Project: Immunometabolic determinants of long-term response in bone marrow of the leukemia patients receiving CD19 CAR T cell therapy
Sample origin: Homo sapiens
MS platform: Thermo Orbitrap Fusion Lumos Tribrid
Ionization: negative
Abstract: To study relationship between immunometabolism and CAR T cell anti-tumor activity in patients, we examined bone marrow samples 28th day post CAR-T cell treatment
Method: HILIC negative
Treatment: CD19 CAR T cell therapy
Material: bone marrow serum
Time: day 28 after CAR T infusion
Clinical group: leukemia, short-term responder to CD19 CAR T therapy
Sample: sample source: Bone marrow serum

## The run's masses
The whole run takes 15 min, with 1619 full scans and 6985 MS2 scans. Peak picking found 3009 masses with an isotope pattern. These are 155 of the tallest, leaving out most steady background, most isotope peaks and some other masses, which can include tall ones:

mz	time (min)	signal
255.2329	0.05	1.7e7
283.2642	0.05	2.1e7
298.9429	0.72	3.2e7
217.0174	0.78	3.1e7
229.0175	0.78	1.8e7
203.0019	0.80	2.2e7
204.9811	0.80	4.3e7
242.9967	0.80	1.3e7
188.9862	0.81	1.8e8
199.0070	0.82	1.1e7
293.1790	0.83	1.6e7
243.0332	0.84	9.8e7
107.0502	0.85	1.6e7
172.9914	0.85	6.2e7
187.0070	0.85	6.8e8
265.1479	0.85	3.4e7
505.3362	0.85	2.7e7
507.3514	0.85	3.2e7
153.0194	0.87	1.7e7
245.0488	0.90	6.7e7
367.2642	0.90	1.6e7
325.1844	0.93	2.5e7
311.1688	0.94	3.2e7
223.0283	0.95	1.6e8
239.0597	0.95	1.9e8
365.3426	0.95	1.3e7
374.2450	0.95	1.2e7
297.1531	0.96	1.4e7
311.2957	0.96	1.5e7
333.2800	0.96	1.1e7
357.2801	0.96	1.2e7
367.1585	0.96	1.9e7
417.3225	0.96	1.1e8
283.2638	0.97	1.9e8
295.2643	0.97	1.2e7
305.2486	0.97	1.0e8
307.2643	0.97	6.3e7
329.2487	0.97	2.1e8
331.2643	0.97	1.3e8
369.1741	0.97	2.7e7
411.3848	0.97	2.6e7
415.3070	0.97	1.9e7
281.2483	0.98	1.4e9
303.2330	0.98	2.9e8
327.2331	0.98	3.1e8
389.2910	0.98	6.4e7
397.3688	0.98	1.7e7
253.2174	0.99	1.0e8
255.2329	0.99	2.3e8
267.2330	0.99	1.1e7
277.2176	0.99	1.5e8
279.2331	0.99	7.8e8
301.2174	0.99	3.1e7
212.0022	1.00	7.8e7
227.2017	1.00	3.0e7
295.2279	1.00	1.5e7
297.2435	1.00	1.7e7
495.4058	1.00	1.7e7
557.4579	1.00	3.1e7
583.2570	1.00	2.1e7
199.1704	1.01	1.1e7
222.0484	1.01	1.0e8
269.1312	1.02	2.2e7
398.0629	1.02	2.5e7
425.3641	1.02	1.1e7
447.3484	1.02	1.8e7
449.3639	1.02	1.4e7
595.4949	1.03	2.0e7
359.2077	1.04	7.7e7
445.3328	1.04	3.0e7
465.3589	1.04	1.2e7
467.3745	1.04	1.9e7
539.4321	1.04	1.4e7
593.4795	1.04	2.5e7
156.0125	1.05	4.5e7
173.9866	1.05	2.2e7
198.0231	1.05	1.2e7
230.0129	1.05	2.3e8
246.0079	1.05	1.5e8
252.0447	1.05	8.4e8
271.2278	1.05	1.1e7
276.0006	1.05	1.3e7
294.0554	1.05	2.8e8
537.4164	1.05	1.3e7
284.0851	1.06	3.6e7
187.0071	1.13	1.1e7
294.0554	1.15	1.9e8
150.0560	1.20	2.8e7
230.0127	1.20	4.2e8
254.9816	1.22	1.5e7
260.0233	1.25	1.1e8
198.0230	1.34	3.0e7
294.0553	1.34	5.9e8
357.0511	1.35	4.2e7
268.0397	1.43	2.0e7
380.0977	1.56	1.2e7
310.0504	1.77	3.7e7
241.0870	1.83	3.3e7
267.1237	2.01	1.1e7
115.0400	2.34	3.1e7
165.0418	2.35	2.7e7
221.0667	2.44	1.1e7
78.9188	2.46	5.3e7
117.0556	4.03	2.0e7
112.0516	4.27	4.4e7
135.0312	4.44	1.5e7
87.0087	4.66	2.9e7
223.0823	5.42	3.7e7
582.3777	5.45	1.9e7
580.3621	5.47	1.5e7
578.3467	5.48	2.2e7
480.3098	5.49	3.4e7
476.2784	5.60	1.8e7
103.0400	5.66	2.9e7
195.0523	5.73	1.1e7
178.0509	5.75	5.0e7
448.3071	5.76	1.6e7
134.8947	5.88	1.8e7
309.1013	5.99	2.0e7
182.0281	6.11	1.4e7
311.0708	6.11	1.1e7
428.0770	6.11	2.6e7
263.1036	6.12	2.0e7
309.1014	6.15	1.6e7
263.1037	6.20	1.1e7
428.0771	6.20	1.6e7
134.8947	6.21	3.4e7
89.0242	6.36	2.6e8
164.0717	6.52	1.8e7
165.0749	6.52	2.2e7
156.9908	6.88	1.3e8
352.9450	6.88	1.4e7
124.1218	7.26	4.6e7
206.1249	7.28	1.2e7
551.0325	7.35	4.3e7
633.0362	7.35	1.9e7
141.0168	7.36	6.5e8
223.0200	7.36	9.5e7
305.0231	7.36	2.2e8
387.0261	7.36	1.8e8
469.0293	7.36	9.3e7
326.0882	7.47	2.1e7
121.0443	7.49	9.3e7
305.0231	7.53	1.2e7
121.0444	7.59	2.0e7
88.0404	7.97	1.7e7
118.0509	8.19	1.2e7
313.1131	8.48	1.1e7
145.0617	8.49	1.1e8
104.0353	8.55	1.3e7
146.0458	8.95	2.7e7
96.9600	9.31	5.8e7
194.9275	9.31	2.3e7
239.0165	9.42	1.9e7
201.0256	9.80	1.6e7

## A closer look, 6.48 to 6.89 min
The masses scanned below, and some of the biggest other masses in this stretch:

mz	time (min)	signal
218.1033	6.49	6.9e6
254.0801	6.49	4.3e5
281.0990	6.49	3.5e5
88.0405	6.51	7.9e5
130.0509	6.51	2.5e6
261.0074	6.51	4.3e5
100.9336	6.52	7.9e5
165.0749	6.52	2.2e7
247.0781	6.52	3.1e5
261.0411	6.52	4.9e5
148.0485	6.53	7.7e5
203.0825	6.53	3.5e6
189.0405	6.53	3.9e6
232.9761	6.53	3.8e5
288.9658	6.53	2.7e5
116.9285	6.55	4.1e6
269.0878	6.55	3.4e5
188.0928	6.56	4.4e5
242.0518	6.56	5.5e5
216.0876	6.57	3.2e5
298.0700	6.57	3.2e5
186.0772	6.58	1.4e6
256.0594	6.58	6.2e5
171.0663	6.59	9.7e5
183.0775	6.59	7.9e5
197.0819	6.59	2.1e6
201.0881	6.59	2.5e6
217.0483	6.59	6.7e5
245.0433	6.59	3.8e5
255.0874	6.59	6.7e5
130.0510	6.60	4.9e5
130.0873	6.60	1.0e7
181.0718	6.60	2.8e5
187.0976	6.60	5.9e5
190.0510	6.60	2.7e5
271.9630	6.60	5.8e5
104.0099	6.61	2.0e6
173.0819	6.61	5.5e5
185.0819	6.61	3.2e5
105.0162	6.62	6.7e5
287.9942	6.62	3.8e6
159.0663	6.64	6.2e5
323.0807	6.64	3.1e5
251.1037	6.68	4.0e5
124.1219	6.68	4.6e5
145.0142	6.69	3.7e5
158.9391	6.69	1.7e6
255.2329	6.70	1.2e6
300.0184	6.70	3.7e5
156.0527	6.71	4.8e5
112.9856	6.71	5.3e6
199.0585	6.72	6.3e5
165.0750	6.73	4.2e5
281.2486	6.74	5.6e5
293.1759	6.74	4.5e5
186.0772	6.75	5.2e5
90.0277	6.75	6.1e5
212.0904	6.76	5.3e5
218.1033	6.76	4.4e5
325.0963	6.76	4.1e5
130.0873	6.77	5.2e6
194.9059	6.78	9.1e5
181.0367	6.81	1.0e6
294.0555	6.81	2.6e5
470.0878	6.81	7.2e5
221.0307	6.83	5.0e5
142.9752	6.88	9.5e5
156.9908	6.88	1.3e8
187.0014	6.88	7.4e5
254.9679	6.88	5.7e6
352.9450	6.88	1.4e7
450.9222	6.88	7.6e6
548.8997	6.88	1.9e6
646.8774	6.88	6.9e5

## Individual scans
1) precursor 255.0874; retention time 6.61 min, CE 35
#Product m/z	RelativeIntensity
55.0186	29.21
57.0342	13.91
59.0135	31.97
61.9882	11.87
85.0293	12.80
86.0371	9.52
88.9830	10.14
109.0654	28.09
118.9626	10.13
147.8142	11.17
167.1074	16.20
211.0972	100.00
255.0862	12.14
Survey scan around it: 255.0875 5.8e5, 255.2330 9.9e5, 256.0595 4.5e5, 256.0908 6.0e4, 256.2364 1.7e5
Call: Ion formula C12H15O6-; adduct and structure open. Estimated probability 1.00.
Peak formulas, by exact mass:
- 255.0862 C12H15O6- (precursor)
- 211.0972 C11H15O4-
- 167.1074 C10H15O2-
- 109.0654 C7H9O-
- 85.0293 C4H5O2-
- 59.0135 C2H3O2-
- 57.0342 C3H5O-
- 55.0186 C3H3O-

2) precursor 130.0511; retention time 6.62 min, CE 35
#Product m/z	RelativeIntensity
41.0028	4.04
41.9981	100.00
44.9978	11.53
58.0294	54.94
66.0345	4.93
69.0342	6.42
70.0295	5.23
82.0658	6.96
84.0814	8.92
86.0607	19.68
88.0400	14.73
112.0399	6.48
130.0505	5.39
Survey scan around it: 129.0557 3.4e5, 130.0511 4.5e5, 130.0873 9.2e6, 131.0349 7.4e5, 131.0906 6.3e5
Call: Ion formula C5H8NO3-; adduct and structure open. Estimated probability 0.99.
Peak formulas, by exact mass:
- 130.0505 C5H8NO3- (precursor)
- 112.0399 C5H6NO2-
- 88.0400 C3H6NO2-
- 86.0607 C4H8NO-
- 70.0295 C3H4NO-
- 69.0342 C4H5O-
- 66.0345 C4H4N-
- 58.0294 C2H4NO-
- 44.9978 CHO2-
- 41.9981 CNO-
- 41.0028 C2HO-

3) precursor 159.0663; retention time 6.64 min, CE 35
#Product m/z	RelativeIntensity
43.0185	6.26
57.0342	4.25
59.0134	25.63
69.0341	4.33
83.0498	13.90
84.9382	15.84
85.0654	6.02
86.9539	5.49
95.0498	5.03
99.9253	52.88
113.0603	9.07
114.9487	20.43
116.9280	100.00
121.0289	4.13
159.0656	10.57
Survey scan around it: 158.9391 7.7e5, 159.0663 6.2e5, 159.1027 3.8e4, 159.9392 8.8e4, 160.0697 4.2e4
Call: Reads as inorganic or metal-containing ion. Estimated probability 0.80. The spectrum may be mixed.

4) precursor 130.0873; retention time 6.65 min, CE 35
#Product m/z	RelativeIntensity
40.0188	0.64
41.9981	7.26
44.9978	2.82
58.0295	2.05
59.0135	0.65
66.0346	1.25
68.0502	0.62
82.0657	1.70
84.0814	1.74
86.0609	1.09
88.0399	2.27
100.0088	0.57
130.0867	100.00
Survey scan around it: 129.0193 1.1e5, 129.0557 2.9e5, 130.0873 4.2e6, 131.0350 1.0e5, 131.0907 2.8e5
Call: Ion formula C6H12NO2-; adduct and structure open. Estimated probability 1.00.
Peak formulas, by exact mass:
- 130.0867 C6H12NO2- (precursor)
- 88.0399 C3H6NO2-
- 86.0609 C4H8NO-
- 84.0814 C5H10N-
- 82.0657 C5H8N-
- 68.0502 C4H6N-
- 66.0346 C4H4N-
- 59.0135 C2H3O2-
- 58.0295 C2H4NO-
- 44.9978 CHO2-
- 41.9981 CNO-
- 40.0188 C2H2N-

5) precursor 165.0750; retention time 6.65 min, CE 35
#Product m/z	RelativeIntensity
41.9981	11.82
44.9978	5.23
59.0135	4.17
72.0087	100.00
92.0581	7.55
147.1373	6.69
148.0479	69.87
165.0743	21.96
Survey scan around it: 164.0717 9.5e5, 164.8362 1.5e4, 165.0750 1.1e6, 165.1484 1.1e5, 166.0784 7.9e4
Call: Likely Phenylalanine, NC(Cc1ccccc1)C(=O)O (C9H11NO2, [M-H]-). The selected precursor is its M+1 isotope peak. Estimated probability 0.74.

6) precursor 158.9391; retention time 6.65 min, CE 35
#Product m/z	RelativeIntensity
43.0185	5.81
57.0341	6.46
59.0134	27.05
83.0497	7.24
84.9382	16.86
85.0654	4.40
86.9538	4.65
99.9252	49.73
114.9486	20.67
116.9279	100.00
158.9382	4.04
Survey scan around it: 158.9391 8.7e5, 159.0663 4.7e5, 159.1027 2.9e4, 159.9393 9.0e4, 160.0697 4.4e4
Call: Reads as inorganic or metal-containing ion. Estimated probability 0.80.

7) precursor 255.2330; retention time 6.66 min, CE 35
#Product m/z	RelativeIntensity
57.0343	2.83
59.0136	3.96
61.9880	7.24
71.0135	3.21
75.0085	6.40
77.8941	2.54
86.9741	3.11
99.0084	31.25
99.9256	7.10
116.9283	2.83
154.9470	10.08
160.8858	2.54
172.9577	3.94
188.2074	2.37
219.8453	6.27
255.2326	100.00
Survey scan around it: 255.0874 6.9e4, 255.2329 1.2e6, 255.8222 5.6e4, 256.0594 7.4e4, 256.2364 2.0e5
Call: Tentative composition C16H31O2-.

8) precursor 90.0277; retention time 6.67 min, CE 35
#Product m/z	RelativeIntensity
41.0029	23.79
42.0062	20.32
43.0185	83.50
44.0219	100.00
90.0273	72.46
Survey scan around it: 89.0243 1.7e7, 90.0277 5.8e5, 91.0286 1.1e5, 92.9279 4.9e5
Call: Ion formula C3H5O3-; adduct and structure open. The selected precursor is its M+1 isotope peak.

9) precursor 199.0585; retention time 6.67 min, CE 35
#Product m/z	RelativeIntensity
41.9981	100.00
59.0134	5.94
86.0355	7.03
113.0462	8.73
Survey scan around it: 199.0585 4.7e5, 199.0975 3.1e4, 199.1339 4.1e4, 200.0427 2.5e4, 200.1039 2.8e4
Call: Tentative composition C5H7N6O3-. Estimated probability 0.85.
Peak formulas, by exact mass:
- 41.9981 CNO-

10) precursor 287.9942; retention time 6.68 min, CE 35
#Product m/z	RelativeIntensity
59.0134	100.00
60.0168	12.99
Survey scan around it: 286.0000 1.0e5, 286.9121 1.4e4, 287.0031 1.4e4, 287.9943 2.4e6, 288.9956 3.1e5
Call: Small ions: 59.0134 C2H3O2-. Ranked ion formulas (unconfirmed): C8H8N3O5P2- 0.09.

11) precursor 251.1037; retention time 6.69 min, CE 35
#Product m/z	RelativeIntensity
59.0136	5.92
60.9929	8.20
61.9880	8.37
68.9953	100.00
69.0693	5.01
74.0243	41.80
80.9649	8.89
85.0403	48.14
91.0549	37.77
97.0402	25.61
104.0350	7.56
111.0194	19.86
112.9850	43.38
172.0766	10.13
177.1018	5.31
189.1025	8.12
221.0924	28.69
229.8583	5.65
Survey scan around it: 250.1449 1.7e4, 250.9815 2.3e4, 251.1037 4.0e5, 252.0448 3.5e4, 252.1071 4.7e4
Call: Ion formula C12H15N2O4-; adduct and structure open. Estimated probability 1.00.
Peak formulas, by exact mass:
- 221.0924 C11H13N2O3-
- 189.1025 C11H13N2O-
- 177.1018 C10H13N2O-
- 172.0766 C11H10NO-
- 111.0194 C4H3N2O2-
- 104.0350 C3H6NO3-
- 97.0402 C4H5N2O-
- 91.0549 C7H7-
- 85.0403 C3H5N2O-
- 74.0243 C2H4NO2-
- 60.9929 CHO3-
- 59.0136 C2H3O2-

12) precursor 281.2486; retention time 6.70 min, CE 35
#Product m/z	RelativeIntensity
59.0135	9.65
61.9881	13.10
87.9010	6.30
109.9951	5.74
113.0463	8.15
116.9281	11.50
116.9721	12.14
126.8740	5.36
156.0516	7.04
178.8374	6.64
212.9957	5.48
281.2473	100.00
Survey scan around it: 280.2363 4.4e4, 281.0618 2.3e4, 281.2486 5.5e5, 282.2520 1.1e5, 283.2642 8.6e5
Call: Ion formula C18H33O2-; adduct and structure open.

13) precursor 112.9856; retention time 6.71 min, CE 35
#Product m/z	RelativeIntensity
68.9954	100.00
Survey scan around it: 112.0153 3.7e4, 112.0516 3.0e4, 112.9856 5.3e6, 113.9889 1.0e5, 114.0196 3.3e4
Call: [M-H]- of C2HF3O2; a weak lead is Trifluoroacetic acid, O=C(O)C(F)(F)F or something close to it. Estimated probability 0.52.
Ranked candidates for C2HF3O2 [M-H]-:
- 49% Trifluoroacetic acid, O=C(O)C(F)(F)F
- 51% other
Peak formulas, by exact mass:
- 68.9954 CF3-

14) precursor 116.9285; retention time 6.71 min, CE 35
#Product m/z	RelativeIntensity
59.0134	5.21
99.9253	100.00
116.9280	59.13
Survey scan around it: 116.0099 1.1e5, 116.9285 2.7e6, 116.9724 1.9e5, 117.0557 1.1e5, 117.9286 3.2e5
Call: Reads as inorganic or metal-containing ion. This scan alone may not settle the call. Estimated probability 0.78.

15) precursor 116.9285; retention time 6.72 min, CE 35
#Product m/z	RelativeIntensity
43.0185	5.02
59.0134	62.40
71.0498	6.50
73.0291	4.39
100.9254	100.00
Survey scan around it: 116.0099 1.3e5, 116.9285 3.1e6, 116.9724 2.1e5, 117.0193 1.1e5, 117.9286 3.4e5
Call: No annotation.

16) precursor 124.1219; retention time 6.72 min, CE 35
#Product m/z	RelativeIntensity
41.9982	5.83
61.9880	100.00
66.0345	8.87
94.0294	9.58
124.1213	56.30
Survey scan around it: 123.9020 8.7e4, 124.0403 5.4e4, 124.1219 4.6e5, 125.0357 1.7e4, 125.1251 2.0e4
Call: Unknown.

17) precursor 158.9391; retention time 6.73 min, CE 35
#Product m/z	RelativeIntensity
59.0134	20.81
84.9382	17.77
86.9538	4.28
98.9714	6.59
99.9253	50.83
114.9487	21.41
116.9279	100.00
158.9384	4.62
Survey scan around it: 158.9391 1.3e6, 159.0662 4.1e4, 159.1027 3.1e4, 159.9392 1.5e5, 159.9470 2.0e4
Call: Reads as inorganic or metal-containing ion. Estimated probability 0.80.

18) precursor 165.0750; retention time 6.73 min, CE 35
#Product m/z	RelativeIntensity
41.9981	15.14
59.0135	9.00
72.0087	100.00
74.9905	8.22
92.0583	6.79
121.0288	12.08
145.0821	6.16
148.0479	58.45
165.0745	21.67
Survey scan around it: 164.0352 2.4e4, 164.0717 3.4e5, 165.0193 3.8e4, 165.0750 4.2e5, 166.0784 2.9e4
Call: Likely Phenylalanine, NC(Cc1ccccc1)C(=O)O (C9H11NO2, [M-H]-). Estimated probability 0.74. Likely class: Carboxylic acids and derivatives. The selected precursor is its M+1 isotope peak.

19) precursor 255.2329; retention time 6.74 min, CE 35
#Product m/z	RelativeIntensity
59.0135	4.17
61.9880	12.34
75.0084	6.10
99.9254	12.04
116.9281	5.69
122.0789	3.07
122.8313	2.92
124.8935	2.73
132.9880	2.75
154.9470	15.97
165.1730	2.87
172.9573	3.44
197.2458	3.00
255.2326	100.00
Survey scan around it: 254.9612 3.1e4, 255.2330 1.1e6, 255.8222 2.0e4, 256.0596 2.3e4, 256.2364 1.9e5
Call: Ion formula C16H31O2-; adduct and structure open.

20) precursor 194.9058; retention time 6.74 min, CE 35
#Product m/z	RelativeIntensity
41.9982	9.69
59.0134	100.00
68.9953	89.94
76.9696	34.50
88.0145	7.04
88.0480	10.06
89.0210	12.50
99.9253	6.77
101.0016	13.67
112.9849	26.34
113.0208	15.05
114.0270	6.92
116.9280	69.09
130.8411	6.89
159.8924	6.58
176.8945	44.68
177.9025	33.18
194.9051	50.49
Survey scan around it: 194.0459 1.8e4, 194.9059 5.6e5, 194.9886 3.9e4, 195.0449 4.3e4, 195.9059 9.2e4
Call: Likely iron adduct ion: FeC2H3O5S-. This scan alone may not settle the call. Estimated probability 0.77.

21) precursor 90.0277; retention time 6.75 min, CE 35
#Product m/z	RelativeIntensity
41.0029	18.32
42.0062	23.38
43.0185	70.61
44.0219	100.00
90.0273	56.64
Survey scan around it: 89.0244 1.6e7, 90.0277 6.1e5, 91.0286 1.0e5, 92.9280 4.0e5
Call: Ion formula C3H5O3-; adduct and structure open. The selected precursor is its M+1 isotope peak.

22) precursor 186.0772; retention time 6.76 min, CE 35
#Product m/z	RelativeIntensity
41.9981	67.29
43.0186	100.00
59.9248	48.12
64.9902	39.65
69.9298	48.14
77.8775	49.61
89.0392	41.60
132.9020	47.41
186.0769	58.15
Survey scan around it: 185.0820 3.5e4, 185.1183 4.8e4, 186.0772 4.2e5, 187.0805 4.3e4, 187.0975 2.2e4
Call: Tentative composition C8H12NO4-.

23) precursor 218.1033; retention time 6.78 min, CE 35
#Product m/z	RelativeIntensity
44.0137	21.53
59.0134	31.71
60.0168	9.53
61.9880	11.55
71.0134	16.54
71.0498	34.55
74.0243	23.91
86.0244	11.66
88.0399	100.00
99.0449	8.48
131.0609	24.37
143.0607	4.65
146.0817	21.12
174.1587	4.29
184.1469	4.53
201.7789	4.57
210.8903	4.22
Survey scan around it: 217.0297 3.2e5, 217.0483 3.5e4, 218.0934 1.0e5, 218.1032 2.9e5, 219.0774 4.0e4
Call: Tentative composition C9H16NO5-. The call may need more than this one scan. Estimated probability 0.81.
Peak formulas, by exact mass:
- 146.0817 C6H12NO3-
- 99.0449 C5H7O2-
- 88.0399 C3H6NO2-
- 86.0244 C3H4NO2-
- 74.0243 C2H4NO2-
- 71.0498 C4H7O-
- 71.0134 C3H3O2-
- 59.0134 C2H3O2-
- 44.0137 CH2NO-

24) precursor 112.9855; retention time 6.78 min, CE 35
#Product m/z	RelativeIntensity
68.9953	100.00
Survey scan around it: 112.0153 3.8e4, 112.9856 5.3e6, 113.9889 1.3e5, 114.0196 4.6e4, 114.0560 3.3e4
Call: [M-H]- of C2HF3O2; a weak lead is Trifluoroacetic acid, O=C(O)C(F)(F)F or something close to it. Estimated probability 0.52.
Ranked candidates for C2HF3O2 [M-H]-:
- 49% Trifluoroacetic acid, O=C(O)C(F)(F)F
- 51% other
Peak formulas, by exact mass:
- 68.9953 CF3-

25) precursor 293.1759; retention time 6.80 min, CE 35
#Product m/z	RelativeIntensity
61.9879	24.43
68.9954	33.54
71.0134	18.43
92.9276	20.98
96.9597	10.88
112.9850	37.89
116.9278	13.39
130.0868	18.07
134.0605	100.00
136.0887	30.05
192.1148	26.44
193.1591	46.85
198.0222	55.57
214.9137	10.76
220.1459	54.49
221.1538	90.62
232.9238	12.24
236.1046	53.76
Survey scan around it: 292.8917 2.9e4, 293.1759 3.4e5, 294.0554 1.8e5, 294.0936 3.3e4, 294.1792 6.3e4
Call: Ion formula C17H25O4-; adduct and structure open. Much of the strong signal is not assigned to this ion.

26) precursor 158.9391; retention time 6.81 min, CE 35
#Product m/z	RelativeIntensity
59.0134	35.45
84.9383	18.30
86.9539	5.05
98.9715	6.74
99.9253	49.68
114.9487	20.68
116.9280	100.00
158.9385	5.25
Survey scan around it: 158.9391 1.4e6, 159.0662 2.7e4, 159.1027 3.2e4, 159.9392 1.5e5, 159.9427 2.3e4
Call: Reads as inorganic or metal-containing ion. Estimated probability 0.80.

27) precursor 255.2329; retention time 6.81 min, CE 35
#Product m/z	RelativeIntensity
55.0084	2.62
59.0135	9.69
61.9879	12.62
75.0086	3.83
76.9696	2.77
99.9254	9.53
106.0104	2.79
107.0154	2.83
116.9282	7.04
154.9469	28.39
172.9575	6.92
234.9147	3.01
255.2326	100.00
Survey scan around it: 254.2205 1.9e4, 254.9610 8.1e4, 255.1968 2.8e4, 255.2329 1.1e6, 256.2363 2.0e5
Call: Ion formula C16H31O2-; adduct and structure open.

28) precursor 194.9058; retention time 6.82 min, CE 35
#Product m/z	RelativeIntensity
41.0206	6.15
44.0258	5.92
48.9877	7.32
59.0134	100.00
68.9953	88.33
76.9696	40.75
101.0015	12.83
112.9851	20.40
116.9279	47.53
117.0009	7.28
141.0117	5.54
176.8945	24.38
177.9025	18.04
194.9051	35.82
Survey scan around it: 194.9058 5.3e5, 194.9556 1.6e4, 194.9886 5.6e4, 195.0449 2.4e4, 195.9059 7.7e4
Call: Losses from the precursor: H2O to 176.8945.

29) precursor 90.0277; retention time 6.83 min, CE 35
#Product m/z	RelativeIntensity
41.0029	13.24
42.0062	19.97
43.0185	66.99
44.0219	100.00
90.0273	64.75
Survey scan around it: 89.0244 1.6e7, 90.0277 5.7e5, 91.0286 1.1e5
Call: Ion formula C3H5O3-; adduct and structure open. The selected precursor is its M+1 isotope peak.

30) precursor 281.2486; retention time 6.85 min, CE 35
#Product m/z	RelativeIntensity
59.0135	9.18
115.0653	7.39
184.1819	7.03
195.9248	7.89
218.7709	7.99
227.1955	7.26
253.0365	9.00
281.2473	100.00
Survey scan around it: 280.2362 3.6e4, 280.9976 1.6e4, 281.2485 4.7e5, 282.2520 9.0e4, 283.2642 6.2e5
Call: Tentative composition C18H33O2-.

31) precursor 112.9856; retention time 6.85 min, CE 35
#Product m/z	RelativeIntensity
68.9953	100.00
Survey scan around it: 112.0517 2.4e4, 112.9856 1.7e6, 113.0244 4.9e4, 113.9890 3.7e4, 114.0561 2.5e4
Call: [M-H]- of C2HF3O2; a weak lead is Trifluoroacetic acid, O=C(O)C(F)(F)F or something close to it. Estimated probability 0.52.
Ranked candidates for C2HF3O2 [M-H]-:
- 49% Trifluoroacetic acid, O=C(O)C(F)(F)F
- 51% other
Peak formulas, by exact mass:
- 68.9953 CF3-

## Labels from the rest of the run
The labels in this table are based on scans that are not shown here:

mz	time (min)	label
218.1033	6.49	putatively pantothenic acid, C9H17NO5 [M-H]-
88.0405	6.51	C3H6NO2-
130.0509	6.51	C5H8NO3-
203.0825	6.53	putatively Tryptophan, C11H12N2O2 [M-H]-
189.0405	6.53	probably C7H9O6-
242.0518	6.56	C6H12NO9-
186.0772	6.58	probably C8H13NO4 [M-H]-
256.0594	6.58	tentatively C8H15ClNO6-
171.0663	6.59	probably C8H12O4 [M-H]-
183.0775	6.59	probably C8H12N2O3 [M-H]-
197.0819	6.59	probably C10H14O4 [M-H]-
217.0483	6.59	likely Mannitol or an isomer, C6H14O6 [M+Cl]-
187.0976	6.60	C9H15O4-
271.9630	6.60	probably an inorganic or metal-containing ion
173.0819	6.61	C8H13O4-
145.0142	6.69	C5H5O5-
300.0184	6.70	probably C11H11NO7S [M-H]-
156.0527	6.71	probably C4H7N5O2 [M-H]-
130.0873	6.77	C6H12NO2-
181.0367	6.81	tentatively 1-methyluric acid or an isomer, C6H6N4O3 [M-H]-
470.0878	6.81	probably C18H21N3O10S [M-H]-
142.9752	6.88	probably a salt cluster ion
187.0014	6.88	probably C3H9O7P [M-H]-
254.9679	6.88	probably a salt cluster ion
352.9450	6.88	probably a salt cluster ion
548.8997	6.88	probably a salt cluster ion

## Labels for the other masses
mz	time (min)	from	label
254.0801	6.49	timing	probably [M+Cl]- of the molecule that gives 218.1033 (putatively pantothenic acid)
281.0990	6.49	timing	probably [M+NO3]- of the molecule that gives 218.1033 (putatively pantothenic acid)
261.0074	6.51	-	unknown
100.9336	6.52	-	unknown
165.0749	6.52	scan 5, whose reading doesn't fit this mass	unknown
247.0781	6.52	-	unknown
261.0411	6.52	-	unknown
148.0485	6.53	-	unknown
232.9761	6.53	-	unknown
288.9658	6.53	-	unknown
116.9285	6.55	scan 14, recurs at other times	probably an inorganic or metal-containing ion (perhaps background, or a peak's tail)
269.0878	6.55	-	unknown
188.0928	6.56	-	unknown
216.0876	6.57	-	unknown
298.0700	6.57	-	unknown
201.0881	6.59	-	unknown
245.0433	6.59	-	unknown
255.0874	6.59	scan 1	C12H15O6-
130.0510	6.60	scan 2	C5H8NO3-
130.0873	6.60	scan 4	C6H12NO2-
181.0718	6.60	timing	probably [M-H]- of the molecule that gives 217.0483 (likely Mannitol or an isomer)
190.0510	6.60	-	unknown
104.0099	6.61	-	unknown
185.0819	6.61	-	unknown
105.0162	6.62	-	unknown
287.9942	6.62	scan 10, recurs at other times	unknown (perhaps background, or a peak's tail)
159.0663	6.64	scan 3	probably an inorganic or metal-containing ion
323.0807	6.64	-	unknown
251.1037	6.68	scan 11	C12H15N2O4-
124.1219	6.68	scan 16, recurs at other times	unknown (perhaps background, or a peak's tail)
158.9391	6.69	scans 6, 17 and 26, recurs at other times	probably an inorganic or metal-containing ion (perhaps background, or a peak's tail)
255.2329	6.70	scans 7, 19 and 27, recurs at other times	tentatively C16H31O2- (perhaps background, or a peak's tail)
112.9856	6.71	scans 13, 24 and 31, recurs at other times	tentatively Trifluoroacetic acid or an isomer, C2HF3O2 [M-H]-, usually a lab contaminant (perhaps background, or a peak's tail)
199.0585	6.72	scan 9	tentatively C5H7N6O3-
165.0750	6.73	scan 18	perhaps an isotope peak of C9H10NO2-
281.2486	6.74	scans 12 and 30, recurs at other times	probably C18H33O2- (perhaps background, or a peak's tail)
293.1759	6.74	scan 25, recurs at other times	probably C17H25O4- (the spectrum may be mixed) (perhaps background, or a peak's tail)
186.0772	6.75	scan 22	tentatively C8H12NO4-
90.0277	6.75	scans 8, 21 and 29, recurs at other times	perhaps an isotope peak of C3H5O3- (perhaps background, or a peak's tail)
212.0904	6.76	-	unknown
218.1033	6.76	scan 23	tentatively C9H16NO5-
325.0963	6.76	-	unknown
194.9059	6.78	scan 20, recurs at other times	probably an iron adduct ion (perhaps background, or a peak's tail)
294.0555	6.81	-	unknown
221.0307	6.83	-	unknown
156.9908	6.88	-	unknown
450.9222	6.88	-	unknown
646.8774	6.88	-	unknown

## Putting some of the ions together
- At 6.49 min, 3 masses probably come from one molecule, putatively pantothenic acid (C9H17NO5): 218.1033 [M-H]-, 254.0801 [M+Cl]- and 281.0990 [M+NO3]-.
- At 6.59 min, 2 masses probably come from one molecule, likely Mannitol or an isomer (C6H14O6): 217.0483 [M+Cl]- and 181.0718 [M-H]-.